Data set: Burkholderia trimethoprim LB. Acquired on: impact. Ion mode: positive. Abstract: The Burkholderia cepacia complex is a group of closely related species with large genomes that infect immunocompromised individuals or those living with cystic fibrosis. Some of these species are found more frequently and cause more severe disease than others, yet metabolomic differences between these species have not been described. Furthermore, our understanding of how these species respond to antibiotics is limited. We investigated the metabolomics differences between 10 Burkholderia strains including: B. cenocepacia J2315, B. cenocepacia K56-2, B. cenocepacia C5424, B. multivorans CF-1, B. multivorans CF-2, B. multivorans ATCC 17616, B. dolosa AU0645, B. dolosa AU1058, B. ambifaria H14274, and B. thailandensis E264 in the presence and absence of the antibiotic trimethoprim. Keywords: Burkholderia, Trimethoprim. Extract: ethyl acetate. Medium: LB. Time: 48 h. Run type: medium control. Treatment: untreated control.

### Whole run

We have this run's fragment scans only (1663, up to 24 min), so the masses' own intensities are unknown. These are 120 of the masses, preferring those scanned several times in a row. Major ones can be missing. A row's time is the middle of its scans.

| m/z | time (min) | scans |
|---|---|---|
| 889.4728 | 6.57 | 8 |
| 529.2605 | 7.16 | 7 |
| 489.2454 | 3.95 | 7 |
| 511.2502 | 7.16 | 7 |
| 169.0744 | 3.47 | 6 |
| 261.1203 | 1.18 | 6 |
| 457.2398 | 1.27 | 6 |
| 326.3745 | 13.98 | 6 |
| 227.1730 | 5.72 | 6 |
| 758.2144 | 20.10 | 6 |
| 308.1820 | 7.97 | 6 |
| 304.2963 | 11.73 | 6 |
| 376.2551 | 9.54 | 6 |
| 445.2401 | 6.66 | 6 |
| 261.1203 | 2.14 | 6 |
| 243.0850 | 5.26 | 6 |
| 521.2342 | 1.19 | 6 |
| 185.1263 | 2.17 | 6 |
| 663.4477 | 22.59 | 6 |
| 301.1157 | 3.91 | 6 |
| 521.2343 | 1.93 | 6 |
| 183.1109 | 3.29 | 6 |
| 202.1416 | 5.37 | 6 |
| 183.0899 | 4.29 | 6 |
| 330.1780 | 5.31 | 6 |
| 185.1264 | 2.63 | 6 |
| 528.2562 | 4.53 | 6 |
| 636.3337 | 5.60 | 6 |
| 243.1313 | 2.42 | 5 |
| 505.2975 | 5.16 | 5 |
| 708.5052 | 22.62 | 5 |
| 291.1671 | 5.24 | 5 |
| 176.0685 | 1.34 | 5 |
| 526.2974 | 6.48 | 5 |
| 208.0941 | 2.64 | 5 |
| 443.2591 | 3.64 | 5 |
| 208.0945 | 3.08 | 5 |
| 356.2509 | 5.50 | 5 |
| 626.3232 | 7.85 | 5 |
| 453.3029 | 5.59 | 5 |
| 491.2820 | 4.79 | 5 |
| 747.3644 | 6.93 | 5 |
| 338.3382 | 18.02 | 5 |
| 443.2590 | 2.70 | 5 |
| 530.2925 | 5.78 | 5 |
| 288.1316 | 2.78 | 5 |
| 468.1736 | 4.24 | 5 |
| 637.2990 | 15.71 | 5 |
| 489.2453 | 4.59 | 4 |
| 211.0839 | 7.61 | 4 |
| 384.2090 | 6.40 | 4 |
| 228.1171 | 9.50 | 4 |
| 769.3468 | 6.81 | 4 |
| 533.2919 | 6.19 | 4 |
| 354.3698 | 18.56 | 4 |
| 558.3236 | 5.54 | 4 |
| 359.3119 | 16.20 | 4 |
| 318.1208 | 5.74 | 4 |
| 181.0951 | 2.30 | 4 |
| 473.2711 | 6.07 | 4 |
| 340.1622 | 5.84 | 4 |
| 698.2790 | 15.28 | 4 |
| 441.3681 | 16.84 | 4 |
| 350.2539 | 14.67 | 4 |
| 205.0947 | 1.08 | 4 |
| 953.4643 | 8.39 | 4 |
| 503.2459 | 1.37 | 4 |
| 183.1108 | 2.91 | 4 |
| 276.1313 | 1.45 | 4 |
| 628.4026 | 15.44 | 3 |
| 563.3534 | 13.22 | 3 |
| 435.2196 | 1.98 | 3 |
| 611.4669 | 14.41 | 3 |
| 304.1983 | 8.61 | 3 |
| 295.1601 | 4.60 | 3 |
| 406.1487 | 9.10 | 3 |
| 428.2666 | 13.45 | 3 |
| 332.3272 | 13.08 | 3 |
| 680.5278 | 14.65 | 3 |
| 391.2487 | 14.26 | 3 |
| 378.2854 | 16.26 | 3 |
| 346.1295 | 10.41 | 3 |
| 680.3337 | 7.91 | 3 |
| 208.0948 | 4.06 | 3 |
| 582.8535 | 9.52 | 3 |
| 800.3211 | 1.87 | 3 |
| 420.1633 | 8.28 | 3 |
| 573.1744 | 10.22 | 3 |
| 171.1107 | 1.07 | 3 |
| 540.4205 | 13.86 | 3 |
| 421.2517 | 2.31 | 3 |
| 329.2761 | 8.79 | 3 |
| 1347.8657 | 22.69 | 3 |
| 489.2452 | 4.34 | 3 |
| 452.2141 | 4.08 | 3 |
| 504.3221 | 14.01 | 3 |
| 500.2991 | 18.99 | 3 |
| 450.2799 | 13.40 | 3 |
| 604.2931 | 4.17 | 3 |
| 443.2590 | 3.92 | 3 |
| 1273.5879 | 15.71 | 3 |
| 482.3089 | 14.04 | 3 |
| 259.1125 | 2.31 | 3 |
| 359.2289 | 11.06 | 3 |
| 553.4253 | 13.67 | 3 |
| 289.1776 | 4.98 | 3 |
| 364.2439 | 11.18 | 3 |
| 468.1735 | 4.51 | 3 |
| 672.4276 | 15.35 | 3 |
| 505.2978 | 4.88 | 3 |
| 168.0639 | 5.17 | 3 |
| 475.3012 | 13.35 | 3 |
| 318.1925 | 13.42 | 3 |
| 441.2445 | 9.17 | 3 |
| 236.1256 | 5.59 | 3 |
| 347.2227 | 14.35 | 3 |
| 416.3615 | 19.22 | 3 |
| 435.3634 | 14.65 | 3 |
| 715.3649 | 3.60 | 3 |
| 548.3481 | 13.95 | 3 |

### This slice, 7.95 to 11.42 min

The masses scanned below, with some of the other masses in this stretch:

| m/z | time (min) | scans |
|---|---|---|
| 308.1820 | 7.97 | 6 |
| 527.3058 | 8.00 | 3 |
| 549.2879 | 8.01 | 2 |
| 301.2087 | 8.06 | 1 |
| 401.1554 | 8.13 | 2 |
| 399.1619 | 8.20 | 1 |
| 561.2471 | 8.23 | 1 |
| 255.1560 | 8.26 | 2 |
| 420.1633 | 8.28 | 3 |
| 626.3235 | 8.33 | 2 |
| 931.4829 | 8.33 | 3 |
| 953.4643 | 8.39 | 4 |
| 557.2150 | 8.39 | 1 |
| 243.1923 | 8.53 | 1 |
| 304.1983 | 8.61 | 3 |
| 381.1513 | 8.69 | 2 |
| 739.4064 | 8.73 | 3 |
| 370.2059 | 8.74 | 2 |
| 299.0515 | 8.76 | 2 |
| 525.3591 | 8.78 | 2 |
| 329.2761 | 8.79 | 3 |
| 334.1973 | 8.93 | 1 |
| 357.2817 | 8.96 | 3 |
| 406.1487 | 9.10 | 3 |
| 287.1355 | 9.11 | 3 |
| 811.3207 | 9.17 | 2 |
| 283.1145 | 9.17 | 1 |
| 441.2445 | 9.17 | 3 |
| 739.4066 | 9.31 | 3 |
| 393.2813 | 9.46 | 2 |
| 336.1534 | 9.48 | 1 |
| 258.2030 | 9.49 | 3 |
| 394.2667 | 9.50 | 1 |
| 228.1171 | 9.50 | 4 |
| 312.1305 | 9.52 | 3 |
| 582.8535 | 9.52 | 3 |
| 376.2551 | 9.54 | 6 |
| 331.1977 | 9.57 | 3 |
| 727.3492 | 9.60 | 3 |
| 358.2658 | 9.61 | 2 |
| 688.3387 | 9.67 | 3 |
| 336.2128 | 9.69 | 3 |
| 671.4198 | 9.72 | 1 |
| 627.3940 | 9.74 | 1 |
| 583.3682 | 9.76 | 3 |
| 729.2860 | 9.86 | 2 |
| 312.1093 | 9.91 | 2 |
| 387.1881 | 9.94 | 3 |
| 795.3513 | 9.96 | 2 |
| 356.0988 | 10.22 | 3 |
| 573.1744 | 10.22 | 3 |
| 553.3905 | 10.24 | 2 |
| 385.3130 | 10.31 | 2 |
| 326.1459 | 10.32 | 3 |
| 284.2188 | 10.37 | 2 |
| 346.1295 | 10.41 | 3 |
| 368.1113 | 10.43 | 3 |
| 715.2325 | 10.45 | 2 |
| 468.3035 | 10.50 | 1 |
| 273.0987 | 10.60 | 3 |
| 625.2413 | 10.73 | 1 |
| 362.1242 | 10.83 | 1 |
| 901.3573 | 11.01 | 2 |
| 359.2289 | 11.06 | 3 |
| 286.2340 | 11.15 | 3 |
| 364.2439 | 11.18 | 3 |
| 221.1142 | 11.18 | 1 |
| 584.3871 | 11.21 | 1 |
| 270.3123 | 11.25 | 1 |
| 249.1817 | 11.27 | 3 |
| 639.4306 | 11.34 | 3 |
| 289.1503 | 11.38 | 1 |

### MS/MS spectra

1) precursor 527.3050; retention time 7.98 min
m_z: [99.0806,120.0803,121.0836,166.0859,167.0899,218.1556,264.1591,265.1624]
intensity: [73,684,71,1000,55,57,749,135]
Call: Ion formula C30H43N2O6+; adduct and structure open. Estimated probability 0.96. Likely class: Carboxylic acids and derivatives.
Assigned peaks: m/z 99.0806 C6H11O+; m/z 120.0803 C8H10N+; m/z 166.0859 C9H12NO2+; m/z 264.1591 C15H22NO3+

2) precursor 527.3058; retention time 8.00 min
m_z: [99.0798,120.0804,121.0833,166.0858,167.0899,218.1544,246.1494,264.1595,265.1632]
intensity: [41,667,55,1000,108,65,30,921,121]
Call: Ion formula C30H43N2O6+; adduct and structure open. Estimated probability 0.96. Likely class: Carboxylic acids and derivatives.
Assigned peaks: m/z 99.0798 C6H11O+; m/z 120.0804 C8H10N+; m/z 166.0858 C9H12NO2+; m/z 218.1544 C14H20NO+; m/z 264.1595 C15H22NO3+

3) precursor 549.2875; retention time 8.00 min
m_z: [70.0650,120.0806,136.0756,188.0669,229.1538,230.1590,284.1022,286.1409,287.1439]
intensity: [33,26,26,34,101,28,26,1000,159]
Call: Ion formula C30H42N2NaO6+; adduct and structure open. Estimated probability 0.95. Likely class: Carboxylic acids and derivatives.
Assigned peaks: m/z 229.1538 C11H21N2O3+; m/z 286.1409 C15H21NNaO3+

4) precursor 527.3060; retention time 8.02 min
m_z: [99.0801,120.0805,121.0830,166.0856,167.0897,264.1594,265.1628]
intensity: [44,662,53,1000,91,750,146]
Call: Ion formula C30H43N2O6+; adduct and structure open. Estimated probability 0.96. Likely class: Carboxylic acids and derivatives.
Assigned peaks: m/z 99.0801 C6H11O+; m/z 120.0805 C8H10N+; m/z 166.0856 C9H12NO2+; m/z 264.1594 C15H22NO3+

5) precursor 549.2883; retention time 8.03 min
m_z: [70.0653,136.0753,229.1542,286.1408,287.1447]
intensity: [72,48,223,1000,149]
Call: Ion formula C30H42N2NaO6+; adduct and structure open. Estimated probability 0.95. Likely class: Carboxylic acids and derivatives.
Assigned peaks: m/z 70.0653 C4H8N+; m/z 136.0753 C8H10NO+; m/z 229.1542 C11H21N2O3+; m/z 286.1408 C15H21NNaO3+

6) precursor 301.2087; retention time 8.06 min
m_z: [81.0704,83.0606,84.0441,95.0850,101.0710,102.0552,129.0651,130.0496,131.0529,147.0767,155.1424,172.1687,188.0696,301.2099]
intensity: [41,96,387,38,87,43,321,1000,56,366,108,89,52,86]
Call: Tentatively Gln-C10:0, CCCCCCCCCC(=O)NC(CCC(N)=O)C(=O)O (C15H28N2O4, [M+H]+). Estimated probability 0.66. Likely class: Carboxylic acids and derivatives.
Assigned peaks: m/z 81.0704 C6H9+; m/z 83.0606 C4H7N2+; m/z 84.0441 C4H6NO+; m/z 101.0710 C4H9N2O+; m/z 102.0552 C4H8NO2+; m/z 129.0651 C5H9N2O2+; m/z 130.0496 C5H8NO3+; m/z 147.0767 C5H11N2O3+; m/z 155.1424 C10H19O+; m/z 172.1687 C10H22NO+; m/z 301.2099 C15H29N2O4+ precursor
Candidates for C15H28N2O4 [M+H]+, with the chance of each: Gln-C10:0, CCCCCCCCCC(=O)NC(CCC(N)=O)C(=O)O 0.66; 2-amino-5-(decanoylamino)-5-oxopentanoic acid, CCCCCCCCCC(=O)NC(=O)CCC(N)C(=O)O 0.04; not listed 0.30

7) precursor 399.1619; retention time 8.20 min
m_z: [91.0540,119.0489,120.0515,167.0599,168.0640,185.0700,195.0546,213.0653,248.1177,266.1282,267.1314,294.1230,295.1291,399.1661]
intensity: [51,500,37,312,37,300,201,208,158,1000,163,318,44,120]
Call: C20H23N4O5+; most likely C20H22N4O5 as [M+H]+. No structure assigned. Estimated probability 0.95.
Assigned peaks: m/z 91.0540 C7H7+; m/z 119.0489 C8H7O+; m/z 167.0599 C11H7N2+; m/z 185.0700 C11H9N2O+; m/z 195.0546 C12H7N2O+; m/z 213.0653 C12H9N2O2+; m/z 248.1177 C16H14N3+; m/z 266.1282 C16H16N3O+; m/z 294.1230 C17H16N3O2+; m/z 399.1661 C20H23N4O5+ precursor
Candidates for C20H22N4O5 [M+H]+, with the chance of each: CC(C)C(NC(=O)c1cc2c(cn1)[nH]c1ccccc12)C(=O)NC(CO)C(=O)O (in silico) 0.21; not listed 0.79

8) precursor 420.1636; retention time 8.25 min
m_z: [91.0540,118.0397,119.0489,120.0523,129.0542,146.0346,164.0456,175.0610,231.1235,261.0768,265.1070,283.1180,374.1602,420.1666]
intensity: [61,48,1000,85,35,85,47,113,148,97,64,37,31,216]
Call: C22H22N5O4+; most likely C22H21N5O4 as [M+H]+. No structure assigned. A better scan would help confirm this. Estimated probability 0.73.
Assigned peaks: m/z 91.0540 C7H7+; m/z 118.0397 C6H4N3+; m/z 119.0489 C8H7O+; m/z 146.0346 C7H4N3O+; m/z 164.0456 C7H6N3O2+; m/z 175.0610 C8H7N4O+; m/z 231.1235 C12H15N4O+; m/z 261.0768 C15H9N4O+; m/z 265.1070 C15H13N4O+; m/z 420.1666 C22H22N5O4+ precursor

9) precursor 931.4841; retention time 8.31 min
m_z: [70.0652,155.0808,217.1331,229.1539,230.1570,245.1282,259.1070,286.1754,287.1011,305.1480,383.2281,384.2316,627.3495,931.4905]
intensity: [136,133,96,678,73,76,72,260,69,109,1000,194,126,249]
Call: C48H67N8O11+; most likely C48H66N8O11 as [M+H]+. No structure assigned. Estimated probability 0.93. Likely class: Carboxylic acids and derivatives.
Assigned peaks: m/z 70.0652 C4H8N+; m/z 155.0808 C7H11N2O2+; m/z 217.1331 C13H17N2O+; m/z 229.1539 C11H21N2O3+; m/z 245.1282 C14H17N2O2+; m/z 259.1070 C14H15N2O3+; m/z 286.1754 C13H24N3O4+; m/z 931.4905 C48H67N8O11+ precursor

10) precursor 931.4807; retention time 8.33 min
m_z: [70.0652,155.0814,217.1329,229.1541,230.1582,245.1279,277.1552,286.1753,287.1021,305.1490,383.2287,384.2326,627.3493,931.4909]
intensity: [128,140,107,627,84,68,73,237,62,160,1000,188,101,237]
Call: C48H67N8O11+; most likely C48H66N8O11 as [M+H]+. No structure assigned. Estimated probability 0.93. Likely class: Carboxylic acids and derivatives.
Assigned peaks: m/z 70.0652 C4H8N+; m/z 155.0814 C7H11N2O2+; m/z 217.1329 C13H17N2O+; m/z 229.1541 C11H21N2O3+; m/z 245.1279 C14H17N2O2+; m/z 277.1552 C15H21N2O3+; m/z 286.1753 C13H24N3O4+; m/z 287.1021 C15H15N2O4+; m/z 305.1490 C16H21N2O4+; m/z 931.4909 C48H67N8O11+ precursor

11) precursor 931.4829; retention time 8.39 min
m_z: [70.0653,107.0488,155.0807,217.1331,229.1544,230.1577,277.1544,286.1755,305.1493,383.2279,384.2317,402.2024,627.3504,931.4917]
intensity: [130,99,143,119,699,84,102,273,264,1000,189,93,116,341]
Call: C48H67N8O11+; most likely C48H66N8O11 as [M+H]+. No structure assigned. Estimated probability 0.93. Likely class: Carboxylic acids and derivatives.
Assigned peaks: m/z 70.0653 C4H8N+; m/z 107.0488 C7H7O+; m/z 155.0807 C7H11N2O2+; m/z 217.1331 C13H17N2O+; m/z 229.1544 C11H21N2O3+; m/z 277.1544 C15H21N2O3+; m/z 286.1755 C13H24N3O4+; m/z 931.4917 C48H67N8O11+ precursor

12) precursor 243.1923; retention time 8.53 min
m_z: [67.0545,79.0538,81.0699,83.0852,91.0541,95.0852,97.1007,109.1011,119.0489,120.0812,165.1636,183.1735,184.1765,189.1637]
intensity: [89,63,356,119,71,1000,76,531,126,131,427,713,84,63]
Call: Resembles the [M+H]+ spectrum of FA 12:1;O (m/z 215.1642); the precursor differs by +C2H4. That gives C14H26O3 ([M+H]+). Suggests C2H4 more (chain two carbons longer, or two methyls). The link is tentative.
Assigned peaks: m/z 67.0545 C5H7+; m/z 79.0538 C6H7+; m/z 81.0699 C6H9+; m/z 83.0852 C6H11+; m/z 91.0541 C7H7+; m/z 95.0852 C7H11+; m/z 97.1007 C7H13+; m/z 109.1011 C8H13+; m/z 165.1636 C12H21+ (loss of C2H6O3); m/z 183.1735 C12H23O+ (loss of C2H4O2); m/z 189.1637 C14H21+ (loss of 3 H2O)

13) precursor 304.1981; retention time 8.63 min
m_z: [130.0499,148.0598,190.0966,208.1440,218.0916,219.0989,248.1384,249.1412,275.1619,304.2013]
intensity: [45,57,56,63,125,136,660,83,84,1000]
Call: C17H26N3O2+; most likely C17H25N3O2 as [M+H]+. No structure assigned. Estimated probability 0.88.
Assigned peaks: m/z 190.0966 C10H12N3O+; m/z 208.1440 C11H18N3O+ (loss of C6H8O); m/z 218.0916 C11H12N3O2+ (loss of C6H14); m/z 248.1384 C13H18N3O2+ (loss of C4H8); m/z 275.1619 C15H21N3O2+•; m/z 304.2013 C17H26N3O2+ precursor

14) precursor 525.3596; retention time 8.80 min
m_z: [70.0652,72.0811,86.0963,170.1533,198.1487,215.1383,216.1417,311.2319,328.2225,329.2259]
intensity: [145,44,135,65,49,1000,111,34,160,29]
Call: C27H49N4O6+; most likely C27H48N4O6 as [M+H]+. No structure assigned. Estimated probability 0.97.
Assigned peaks: m/z 70.0652 C4H8N+; m/z 72.0811 C4H10N+; m/z 86.0963 C5H12N+; m/z 170.1533 C10H20NO+; m/z 198.1487 C11H20NO2+; m/z 215.1383 C10H19N2O3+; m/z 328.2225 C16H30N3O4+

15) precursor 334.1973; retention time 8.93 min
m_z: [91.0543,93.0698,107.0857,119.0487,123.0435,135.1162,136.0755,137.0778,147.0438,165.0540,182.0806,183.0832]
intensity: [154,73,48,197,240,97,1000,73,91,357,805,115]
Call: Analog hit: FA 11:1 amide of tyrosine | [M+H]+ | delta -14.0157 | -CH2. Likely C19H27NO4, observed as [M+H]+. Reads as one CH2 fewer (demethylated form or lower homolog).
Assigned peaks: m/z 91.0543 C7H7+; m/z 93.0698 C7H9+; m/z 107.0857 C8H11+; m/z 119.0487 C8H7O+; m/z 123.0435 C7H7O2+; m/z 135.1162 C10H15+; m/z 136.0755 C8H10NO+; m/z 147.0438 C9H7O2+; m/z 165.0540 C9H9O3+; m/z 182.0806 C9H12NO3+

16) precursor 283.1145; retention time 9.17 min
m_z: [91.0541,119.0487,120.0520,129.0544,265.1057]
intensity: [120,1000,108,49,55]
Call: Best formula C14H18O6 as [M+H]+; not identified further.
Assigned peaks: m/z 91.0541 C7H7+; m/z 119.0487 C8H7O+; m/z 129.0544 C6H9O3+; m/z 265.1057 C14H17O5+ (loss of H2O)

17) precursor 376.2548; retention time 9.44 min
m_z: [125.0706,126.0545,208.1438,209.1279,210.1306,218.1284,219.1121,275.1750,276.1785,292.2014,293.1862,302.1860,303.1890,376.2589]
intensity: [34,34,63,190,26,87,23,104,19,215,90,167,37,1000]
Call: [M+H]+ of C21H33N3O3, probably CC(C)(C)C(=O)Nc1cc(NC(=O)C(C)(C)C)cc(NC(=O)C(C)(C)C)c1. Estimated probability 0.71. Likely class: Benzene and substituted derivatives.
Assigned peaks: m/z 125.0706 C6H9N2O+; m/z 126.0545 C6H8NO2+; m/z 208.1438 C11H18N3O+; m/z 209.1279 C11H17N2O2+; m/z 218.1284 C12H16N3O+; m/z 219.1121 C12H15N2O2+; m/z 275.1750 C16H23N2O2+ (*c1cc(NC(=O)C(C)(C)C)cc(NC(=O)C(C)(C)C)c1); m/z 292.2014 C16H26N3O2+ (*Nc1cc(NC(=O)C(C)(C)C)cc(NC(=O)C(C)(C)C)c1); m/z 293.1862 C16H25N2O3+ (loss of C5H9N); m/z 302.1860 C17H24N3O2+ (loss of C4H10O); m/z 376.2589 C21H34N3O3+ precursor
Candidates for C21H33N3O3 [M+H]+, with the chance of each: CC(C)(C)C(=O)Nc1cc(NC(=O)C(C)(C)C)cc(NC(=O)C(C)(C)C)c1 0.71; not listed 0.29

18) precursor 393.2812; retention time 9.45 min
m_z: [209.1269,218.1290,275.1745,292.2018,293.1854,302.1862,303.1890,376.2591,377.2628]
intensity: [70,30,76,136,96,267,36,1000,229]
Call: Comes out with scan 17, and together they fit one molecule, C21H33N3O3, as [M+H]+ there and [M+NH4]+ here. The ion is then C21H37N4O3+.
Assigned peaks: m/z 275.1745 C16H23N2O2+; m/z 292.2018 C16H26N3O2+; m/z 293.1854 C16H25N2O3+; m/z 302.1862 C19H26O3+•; m/z 376.2591 C21H34N3O3+ (loss of NH3)
Candidates for C21H33N3O3 [M+NH4]+, with the chance of each: CC(C)(C)C(=O)Nc1cc(NC(=O)C(C)(C)C)cc(NC(=O)C(C)(C)C)c1 0.52; N-[3,5-bis(2-methylbutanoylamino)phenyl]-2-methylbutanamide, CCC(C)C(=O)Nc1cc(NC(=O)C(C)CC)cc(NC(=O)C(C)CC)c1 0.05; not listed 0.43

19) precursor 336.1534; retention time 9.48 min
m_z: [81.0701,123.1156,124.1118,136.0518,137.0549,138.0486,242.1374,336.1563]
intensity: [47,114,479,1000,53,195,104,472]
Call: Ion formula C19H23NNaO3+; adduct and structure open. Another ion of the same compound would help confirm this. Estimated probability 0.93.
Assigned peaks: m/z 81.0701 C6H9+; m/z 124.1118 C8H14N+; m/z 136.0518 C8H8O2+•; m/z 336.1563 C19H23NNaO3+ precursor

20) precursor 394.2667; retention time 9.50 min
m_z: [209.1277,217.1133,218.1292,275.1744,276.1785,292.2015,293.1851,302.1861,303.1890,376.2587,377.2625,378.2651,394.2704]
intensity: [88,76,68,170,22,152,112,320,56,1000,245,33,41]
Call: C21H36N3O4+; most likely C21H35N3O4 as [M+H]+. No structure assigned. Estimated probability 0.81.
Assigned peaks: m/z 209.1277 C11H17N2O2+; m/z 218.1292 C12H16N3O+; m/z 275.1744 C16H23N2O2+; m/z 292.2015 C16H26N3O2+; m/z 293.1851 C16H25N2O3+; m/z 302.1861 C19H26O3+•; m/z 376.2587 C21H34N3O3+ (loss of H2O); m/z 394.2704 C21H36N3O4+ precursor
Candidates for C21H35N3O4 [M+H]+, with the chance of each: CC(C)(C)C(=O)NCC1OC(Cc2cc(CN3CCCCC3)on2)CCC1O (in silico) 0.10; not listed 0.90

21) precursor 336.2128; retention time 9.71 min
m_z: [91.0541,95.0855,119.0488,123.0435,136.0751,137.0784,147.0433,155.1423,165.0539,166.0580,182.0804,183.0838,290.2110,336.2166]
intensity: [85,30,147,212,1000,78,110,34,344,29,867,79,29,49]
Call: [M+H]+ of C19H29NO4, probably C10:0 N-Acyl Tyrosine, CCCCCCCCCC(=O)NC(Cc1ccc(O)cc1)C(=O)O. Estimated probability 0.77. Likely class: Carboxylic acids and derivatives.
Assigned peaks: m/z 91.0541 C7H7+ benzyl/tropylium; m/z 119.0488 C8H7O+; m/z 123.0435 C7H7O2+; m/z 136.0751 C8H10NO+ tyrosine immonium; m/z 147.0433 C9H7O2+; m/z 165.0539 C9H9O3+ (*C(Cc1ccc(O)cc1)C(=O)O); m/z 182.0804 C9H12NO3+ (*NC(Cc1ccc(O)cc1)C(=O)O); m/z 336.2166 C19H30NO4+ precursor
Candidates for C19H29NO4 [M+H]+, with the chance of each: C10:0 N-Acyl Tyrosine, CCCCCCCCCC(=O)NC(Cc1ccc(O)cc1)C(=O)O 0.77; not listed 0.23

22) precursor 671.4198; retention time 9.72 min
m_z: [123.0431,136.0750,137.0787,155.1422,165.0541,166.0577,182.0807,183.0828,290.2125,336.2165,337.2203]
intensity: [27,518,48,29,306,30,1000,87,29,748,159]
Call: Elutes with scan 21, and together they fit one molecule, C19H29NO4, as [M+H]+ there and [2M+H]+ here. So this ion is probably C38H59N2O8+.
Assigned peaks: m/z 136.0750 C8H10NO+; m/z 165.0541 C9H9O3+; m/z 182.0807 C9H12NO3+; m/z 336.2165 C19H30NO4+

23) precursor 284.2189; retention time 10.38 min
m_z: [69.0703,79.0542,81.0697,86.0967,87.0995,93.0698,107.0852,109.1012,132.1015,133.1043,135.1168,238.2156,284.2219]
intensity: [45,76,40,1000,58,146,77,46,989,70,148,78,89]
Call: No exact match. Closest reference: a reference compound, CCCCCCCCCC(=O)N=C(C(=O)O)C(C)C ([M+H]+ 270.2064), shifted by +14.0157 (+CH2). Ion C16H30NO3+, neutral C16H29NO3. Probably one more CH2 (methylated form or homolog); the site is not known.
Assigned peaks: m/z 69.0703 C5H9+; m/z 79.0542 C6H7+; m/z 81.0697 C6H9+; m/z 86.0967 C5H12N+; m/z 93.0698 C7H9+; m/z 107.0852 C8H11+; m/z 109.1012 C8H13+; m/z 132.1015 C6H14NO2+; m/z 135.1168 C10H15+; m/z 238.2156 C15H28NO+ (loss of CH2O2); m/z 284.2219 C16H30NO3+ precursor

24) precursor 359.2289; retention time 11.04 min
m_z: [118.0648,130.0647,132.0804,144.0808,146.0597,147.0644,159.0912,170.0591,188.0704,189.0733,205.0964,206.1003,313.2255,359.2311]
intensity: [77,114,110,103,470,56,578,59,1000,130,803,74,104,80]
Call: C10:0 N-Acyl Tryptophan, CCCCCCCCCC(=O)NC(Cc1c[nH]c2ccccc12)C(=O)O; C21H30N2O3, [M+H]+. No standard was run. Estimated probability 0.91. Likely class: Carboxylic acids and derivatives.
Assigned peaks: m/z 118.0648 C8H8N+ (*c1c[nH]c2ccccc12); m/z 130.0647 C9H8N+ indolylmethyl (quinolinium); m/z 132.0804 C9H10N+ (*Cc1c[nH]c2ccccc12); m/z 144.0808 C10H10N+; m/z 146.0597 C9H8NO+; m/z 159.0912 C10H11N2+ tryptophan immonium; m/z 170.0591 C11H8NO+; m/z 188.0704 C11H10NO2+ (*C(Cc1c[nH]c2ccccc12)C(=O)O); m/z 205.0964 C11H13N2O2+ (*NC(Cc1c[nH]c2ccccc12)C(=O)O); m/z 359.2311 C21H31N2O3+ precursor
Candidates for C21H30N2O3 [M+H]+, with the chance of each: C10:0 N-Acyl Tryptophan, CCCCCCCCCC(=O)NC(Cc1c[nH]c2ccccc12)C(=O)O 0.91; not listed 0.09

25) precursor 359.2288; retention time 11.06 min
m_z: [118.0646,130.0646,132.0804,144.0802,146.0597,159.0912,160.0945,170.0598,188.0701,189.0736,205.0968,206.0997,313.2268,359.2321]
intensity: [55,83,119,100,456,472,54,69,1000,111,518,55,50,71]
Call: C10:0 N-Acyl Tryptophan, CCCCCCCCCC(=O)NC(Cc1c[nH]c2ccccc12)C(=O)O; C21H30N2O3, [M+H]+. No standard was run. Estimated probability 0.91. Likely class: Carboxylic acids and derivatives.
Assigned peaks: m/z 118.0646 C8H8N+ (*c1c[nH]c2ccccc12); m/z 130.0646 C9H8N+ indolylmethyl (quinolinium); m/z 132.0804 C9H10N+ (*Cc1c[nH]c2ccccc12); m/z 144.0802 C10H10N+; m/z 146.0597 C9H8NO+; m/z 159.0912 C10H11N2+ tryptophan immonium; m/z 170.0598 C11H8NO+; m/z 188.0701 C11H10NO2+ (*C(Cc1c[nH]c2ccccc12)C(=O)O); m/z 205.0968 C11H13N2O2+ (*NC(Cc1c[nH]c2ccccc12)C(=O)O); m/z 313.2268 C20H29N2O+ (loss of CH2O2); m/z 359.2321 C21H31N2O3+ precursor
Candidates for C21H30N2O3 [M+H]+, with the chance of each: C10:0 N-Acyl Tryptophan, CCCCCCCCCC(=O)NC(Cc1c[nH]c2ccccc12)C(=O)O 0.91; not listed 0.09

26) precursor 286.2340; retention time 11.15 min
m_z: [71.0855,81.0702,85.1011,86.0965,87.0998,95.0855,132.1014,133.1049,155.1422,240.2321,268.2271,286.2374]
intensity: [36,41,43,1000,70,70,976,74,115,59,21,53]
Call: Ion formula C16H32NO3+; adduct and structure open. Estimated probability 1.00. Likely class: Carboxylic acids and derivatives.
Assigned peaks: m/z 81.0702 C6H9+; m/z 85.1011 C6H13+; m/z 86.0965 C5H12N+; m/z 95.0855 C7H11+; m/z 132.1014 C6H14NO2+; m/z 155.1422 C10H19O+; m/z 240.2321 C15H30NO+ (loss of CH2O2); m/z 286.2374 C16H32NO3+ precursor

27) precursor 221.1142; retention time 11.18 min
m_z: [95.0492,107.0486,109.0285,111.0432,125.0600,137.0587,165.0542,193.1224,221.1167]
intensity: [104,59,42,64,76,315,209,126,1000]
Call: C13H17O3+; most likely C13H16O3 as [M+H]+. No structure assigned. A better scan would help confirm this. Estimated probability 0.73.
Assigned peaks: m/z 95.0492 C6H7O+; m/z 107.0486 C7H7O+; m/z 109.0285 C6H5O2+; m/z 111.0432 C6H7O2+; m/z 125.0600 C7H9O2+ (loss of C6H8O); m/z 137.0587 C8H9O2+ (loss of C5H8O); m/z 165.0542 C9H9O3+ (loss of C4H8); m/z 193.1224 C12H17O2+ (loss of CO); m/z 221.1167 C13H17O3+ precursor
Candidates for C13H16O3 [M+H]+, with the chance of each: 8-methoxy-2,2-dimethyl-3,4-dihydrochromene-6-carbaldehyde, COc1cc(C=O)cc2c1OC(C)(C)CC2 0.15; 7-methoxy-2,2-dimethyl-3,4-dihydrochromene-6-carbaldehyde, COc1cc2c(cc1C=O)CCC(C)(C)O2 0.03; not listed 0.82

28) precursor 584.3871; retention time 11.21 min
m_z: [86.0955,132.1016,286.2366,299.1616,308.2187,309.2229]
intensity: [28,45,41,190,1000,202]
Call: Tentative formulas, best first: C33H53F3NO4+ 0.20.

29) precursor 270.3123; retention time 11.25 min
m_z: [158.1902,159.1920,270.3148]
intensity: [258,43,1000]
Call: Ion formula probably C18H40N+. Estimated probability 0.65. Likely class: Organonitrogen compounds.
Assigned peaks: m/z 158.1902 C10H24N+; m/z 270.3148 C18H40N+ precursor

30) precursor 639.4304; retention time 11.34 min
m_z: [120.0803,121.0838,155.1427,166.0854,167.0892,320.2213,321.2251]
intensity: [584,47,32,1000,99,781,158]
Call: Ion formula C38H59N2O6+; adduct and structure open. Estimated probability 0.97. Likely class: Carboxylic acids and derivatives.
Assigned peaks: m/z 120.0803 C8H10N+; m/z 166.0854 C9H12NO2+; m/z 320.2213 C19H30NO3+

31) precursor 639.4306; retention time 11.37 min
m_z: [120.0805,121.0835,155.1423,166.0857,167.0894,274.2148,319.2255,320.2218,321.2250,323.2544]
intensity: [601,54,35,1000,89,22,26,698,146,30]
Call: Ion formula C38H59N2O6+; adduct and structure open. Estimated probability 0.97. Likely class: Carboxylic acids and derivatives.
Assigned peaks: m/z 120.0805 C8H10N+; m/z 166.0857 C9H12NO2+; m/z 320.2218 C19H30NO3+

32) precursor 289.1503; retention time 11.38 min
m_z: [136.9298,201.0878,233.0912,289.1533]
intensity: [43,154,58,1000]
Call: Ion formula probably C12H27NaO4P+. Another ion of the same compound would help confirm this.

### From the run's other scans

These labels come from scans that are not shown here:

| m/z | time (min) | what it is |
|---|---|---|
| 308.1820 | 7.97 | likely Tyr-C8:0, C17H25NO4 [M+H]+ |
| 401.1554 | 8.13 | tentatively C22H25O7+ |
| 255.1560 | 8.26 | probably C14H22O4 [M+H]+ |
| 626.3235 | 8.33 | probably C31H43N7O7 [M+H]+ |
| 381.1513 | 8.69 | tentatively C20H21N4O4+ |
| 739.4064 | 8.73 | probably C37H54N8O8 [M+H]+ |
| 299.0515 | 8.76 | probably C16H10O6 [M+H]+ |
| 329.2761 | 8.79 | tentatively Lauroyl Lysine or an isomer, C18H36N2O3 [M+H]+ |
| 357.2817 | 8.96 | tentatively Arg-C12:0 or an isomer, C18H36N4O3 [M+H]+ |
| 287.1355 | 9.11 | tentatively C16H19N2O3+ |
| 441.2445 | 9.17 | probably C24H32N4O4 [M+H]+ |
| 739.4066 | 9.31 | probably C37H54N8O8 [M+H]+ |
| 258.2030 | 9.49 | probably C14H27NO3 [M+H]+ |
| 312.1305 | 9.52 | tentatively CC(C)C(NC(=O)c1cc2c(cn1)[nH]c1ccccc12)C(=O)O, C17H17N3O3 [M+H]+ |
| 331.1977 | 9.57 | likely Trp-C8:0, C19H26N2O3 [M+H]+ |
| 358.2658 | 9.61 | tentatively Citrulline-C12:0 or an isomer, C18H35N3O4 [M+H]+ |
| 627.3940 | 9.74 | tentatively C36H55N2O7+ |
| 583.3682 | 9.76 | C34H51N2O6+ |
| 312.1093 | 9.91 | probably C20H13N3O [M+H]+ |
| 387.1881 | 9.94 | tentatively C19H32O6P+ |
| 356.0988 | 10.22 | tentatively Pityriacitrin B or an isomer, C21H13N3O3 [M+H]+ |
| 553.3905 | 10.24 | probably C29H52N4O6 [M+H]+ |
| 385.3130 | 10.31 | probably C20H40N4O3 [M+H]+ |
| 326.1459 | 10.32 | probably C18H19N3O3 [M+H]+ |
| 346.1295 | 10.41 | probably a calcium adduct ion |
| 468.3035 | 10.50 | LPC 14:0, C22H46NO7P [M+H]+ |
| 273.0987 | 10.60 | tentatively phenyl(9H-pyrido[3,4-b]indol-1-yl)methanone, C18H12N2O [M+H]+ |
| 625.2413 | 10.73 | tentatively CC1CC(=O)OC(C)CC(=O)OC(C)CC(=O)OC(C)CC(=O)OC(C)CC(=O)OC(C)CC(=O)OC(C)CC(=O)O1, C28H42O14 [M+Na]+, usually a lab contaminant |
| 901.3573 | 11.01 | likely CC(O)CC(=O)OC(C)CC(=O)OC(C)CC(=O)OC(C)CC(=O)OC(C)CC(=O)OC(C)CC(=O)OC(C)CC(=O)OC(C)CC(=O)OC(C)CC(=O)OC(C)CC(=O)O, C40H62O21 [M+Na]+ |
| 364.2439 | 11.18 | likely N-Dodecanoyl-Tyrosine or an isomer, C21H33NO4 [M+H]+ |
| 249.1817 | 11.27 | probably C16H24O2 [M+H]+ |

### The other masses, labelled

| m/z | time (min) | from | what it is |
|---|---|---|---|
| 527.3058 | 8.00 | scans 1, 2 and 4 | C30H43N2O6+ |
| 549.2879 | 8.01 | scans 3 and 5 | C30H42N2NaO6+ |
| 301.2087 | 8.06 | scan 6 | tentatively Gln-C10:0, C15H28N2O4 [M+H]+ |
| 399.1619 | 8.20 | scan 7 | probably C20H22N4O5 [M+H]+ |
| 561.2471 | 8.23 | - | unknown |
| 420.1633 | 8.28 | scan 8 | probably C22H21N5O4 [M+H]+ |
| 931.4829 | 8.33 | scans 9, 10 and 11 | probably C48H66N8O11 [M+H]+ |
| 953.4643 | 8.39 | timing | probably [M+Na]+ of the molecule that gives 931.4829 (C48H66N8O11) |
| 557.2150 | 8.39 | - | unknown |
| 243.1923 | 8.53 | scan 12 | probably C14H26O3 [M+H]+ |
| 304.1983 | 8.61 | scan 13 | probably C17H25N3O2 [M+H]+ |
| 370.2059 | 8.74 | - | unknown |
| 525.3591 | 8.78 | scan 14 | probably C27H48N4O6 [M+H]+ |
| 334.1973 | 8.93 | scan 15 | probably C19H27NO4 [M+H]+ |
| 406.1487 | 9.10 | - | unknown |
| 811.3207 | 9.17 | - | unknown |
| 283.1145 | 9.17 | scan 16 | probably C14H18O6 [M+H]+ |
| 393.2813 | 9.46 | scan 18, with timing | probably [M+NH4]+ of the molecule that gives 376.2551 (C21H33N3O3), usually a lab contaminant |
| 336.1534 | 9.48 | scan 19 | probably C19H23NNaO3+ |
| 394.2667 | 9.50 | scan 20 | probably C21H35N3O4 [M+H]+ |
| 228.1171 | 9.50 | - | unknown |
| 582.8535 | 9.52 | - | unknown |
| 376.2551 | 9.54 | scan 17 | likely CC(C)(C)C(=O)Nc1cc(NC(=O)C(C)(C)C)cc(NC(=O)C(C)(C)C)c1, C21H33N3O3 [M+H]+, usually a lab contaminant |
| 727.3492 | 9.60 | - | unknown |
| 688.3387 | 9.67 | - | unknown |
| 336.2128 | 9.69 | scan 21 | likely C10:0 N-Acyl Tyrosine, C19H29NO4 [M+H]+ |
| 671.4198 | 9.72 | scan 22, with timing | probably [2M+H]+ of the molecule that gives 336.2128 (likely C10:0 N-Acyl Tyrosine) |
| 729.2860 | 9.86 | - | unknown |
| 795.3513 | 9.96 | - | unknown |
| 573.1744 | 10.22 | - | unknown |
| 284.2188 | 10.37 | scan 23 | probably C16H29NO3 [M+H]+ |
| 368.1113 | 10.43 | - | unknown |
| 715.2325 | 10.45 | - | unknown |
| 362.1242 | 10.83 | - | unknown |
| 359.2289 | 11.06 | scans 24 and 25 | C10:0 N-Acyl Tryptophan, C21H30N2O3 [M+H]+ |
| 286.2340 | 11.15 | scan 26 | C16H32NO3+ |
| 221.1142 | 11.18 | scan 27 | probably C13H16O3 [M+H]+ |
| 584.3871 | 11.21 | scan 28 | unknown |
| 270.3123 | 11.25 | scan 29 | tentatively C18H40N+ |
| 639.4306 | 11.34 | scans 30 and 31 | C38H59N2O6+ |
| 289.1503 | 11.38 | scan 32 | tentatively C12H27NaO4P+ |

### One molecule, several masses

- At 8.33 min, 2 masses probably come from one molecule, C48H66N8O11: 931.4829 [M+H]+ and 953.4643 [M+Na]+.
- At 9.54 min, 2 masses probably come from one molecule, likely CC(C)(C)C(=O)Nc1cc(NC(=O)C(C)(C)C)cc(NC(=O)C(C)(C)C)c1 (C21H33N3O3), usually a lab contaminant: 376.2551 [M+H]+ and 393.2813 [M+NH4]+.
- At 9.69 min, 2 masses probably come from one molecule, likely C10:0 N-Acyl Tyrosine (C19H29NO4): 336.2128 [M+H]+ and 671.4198 [2M+H]+.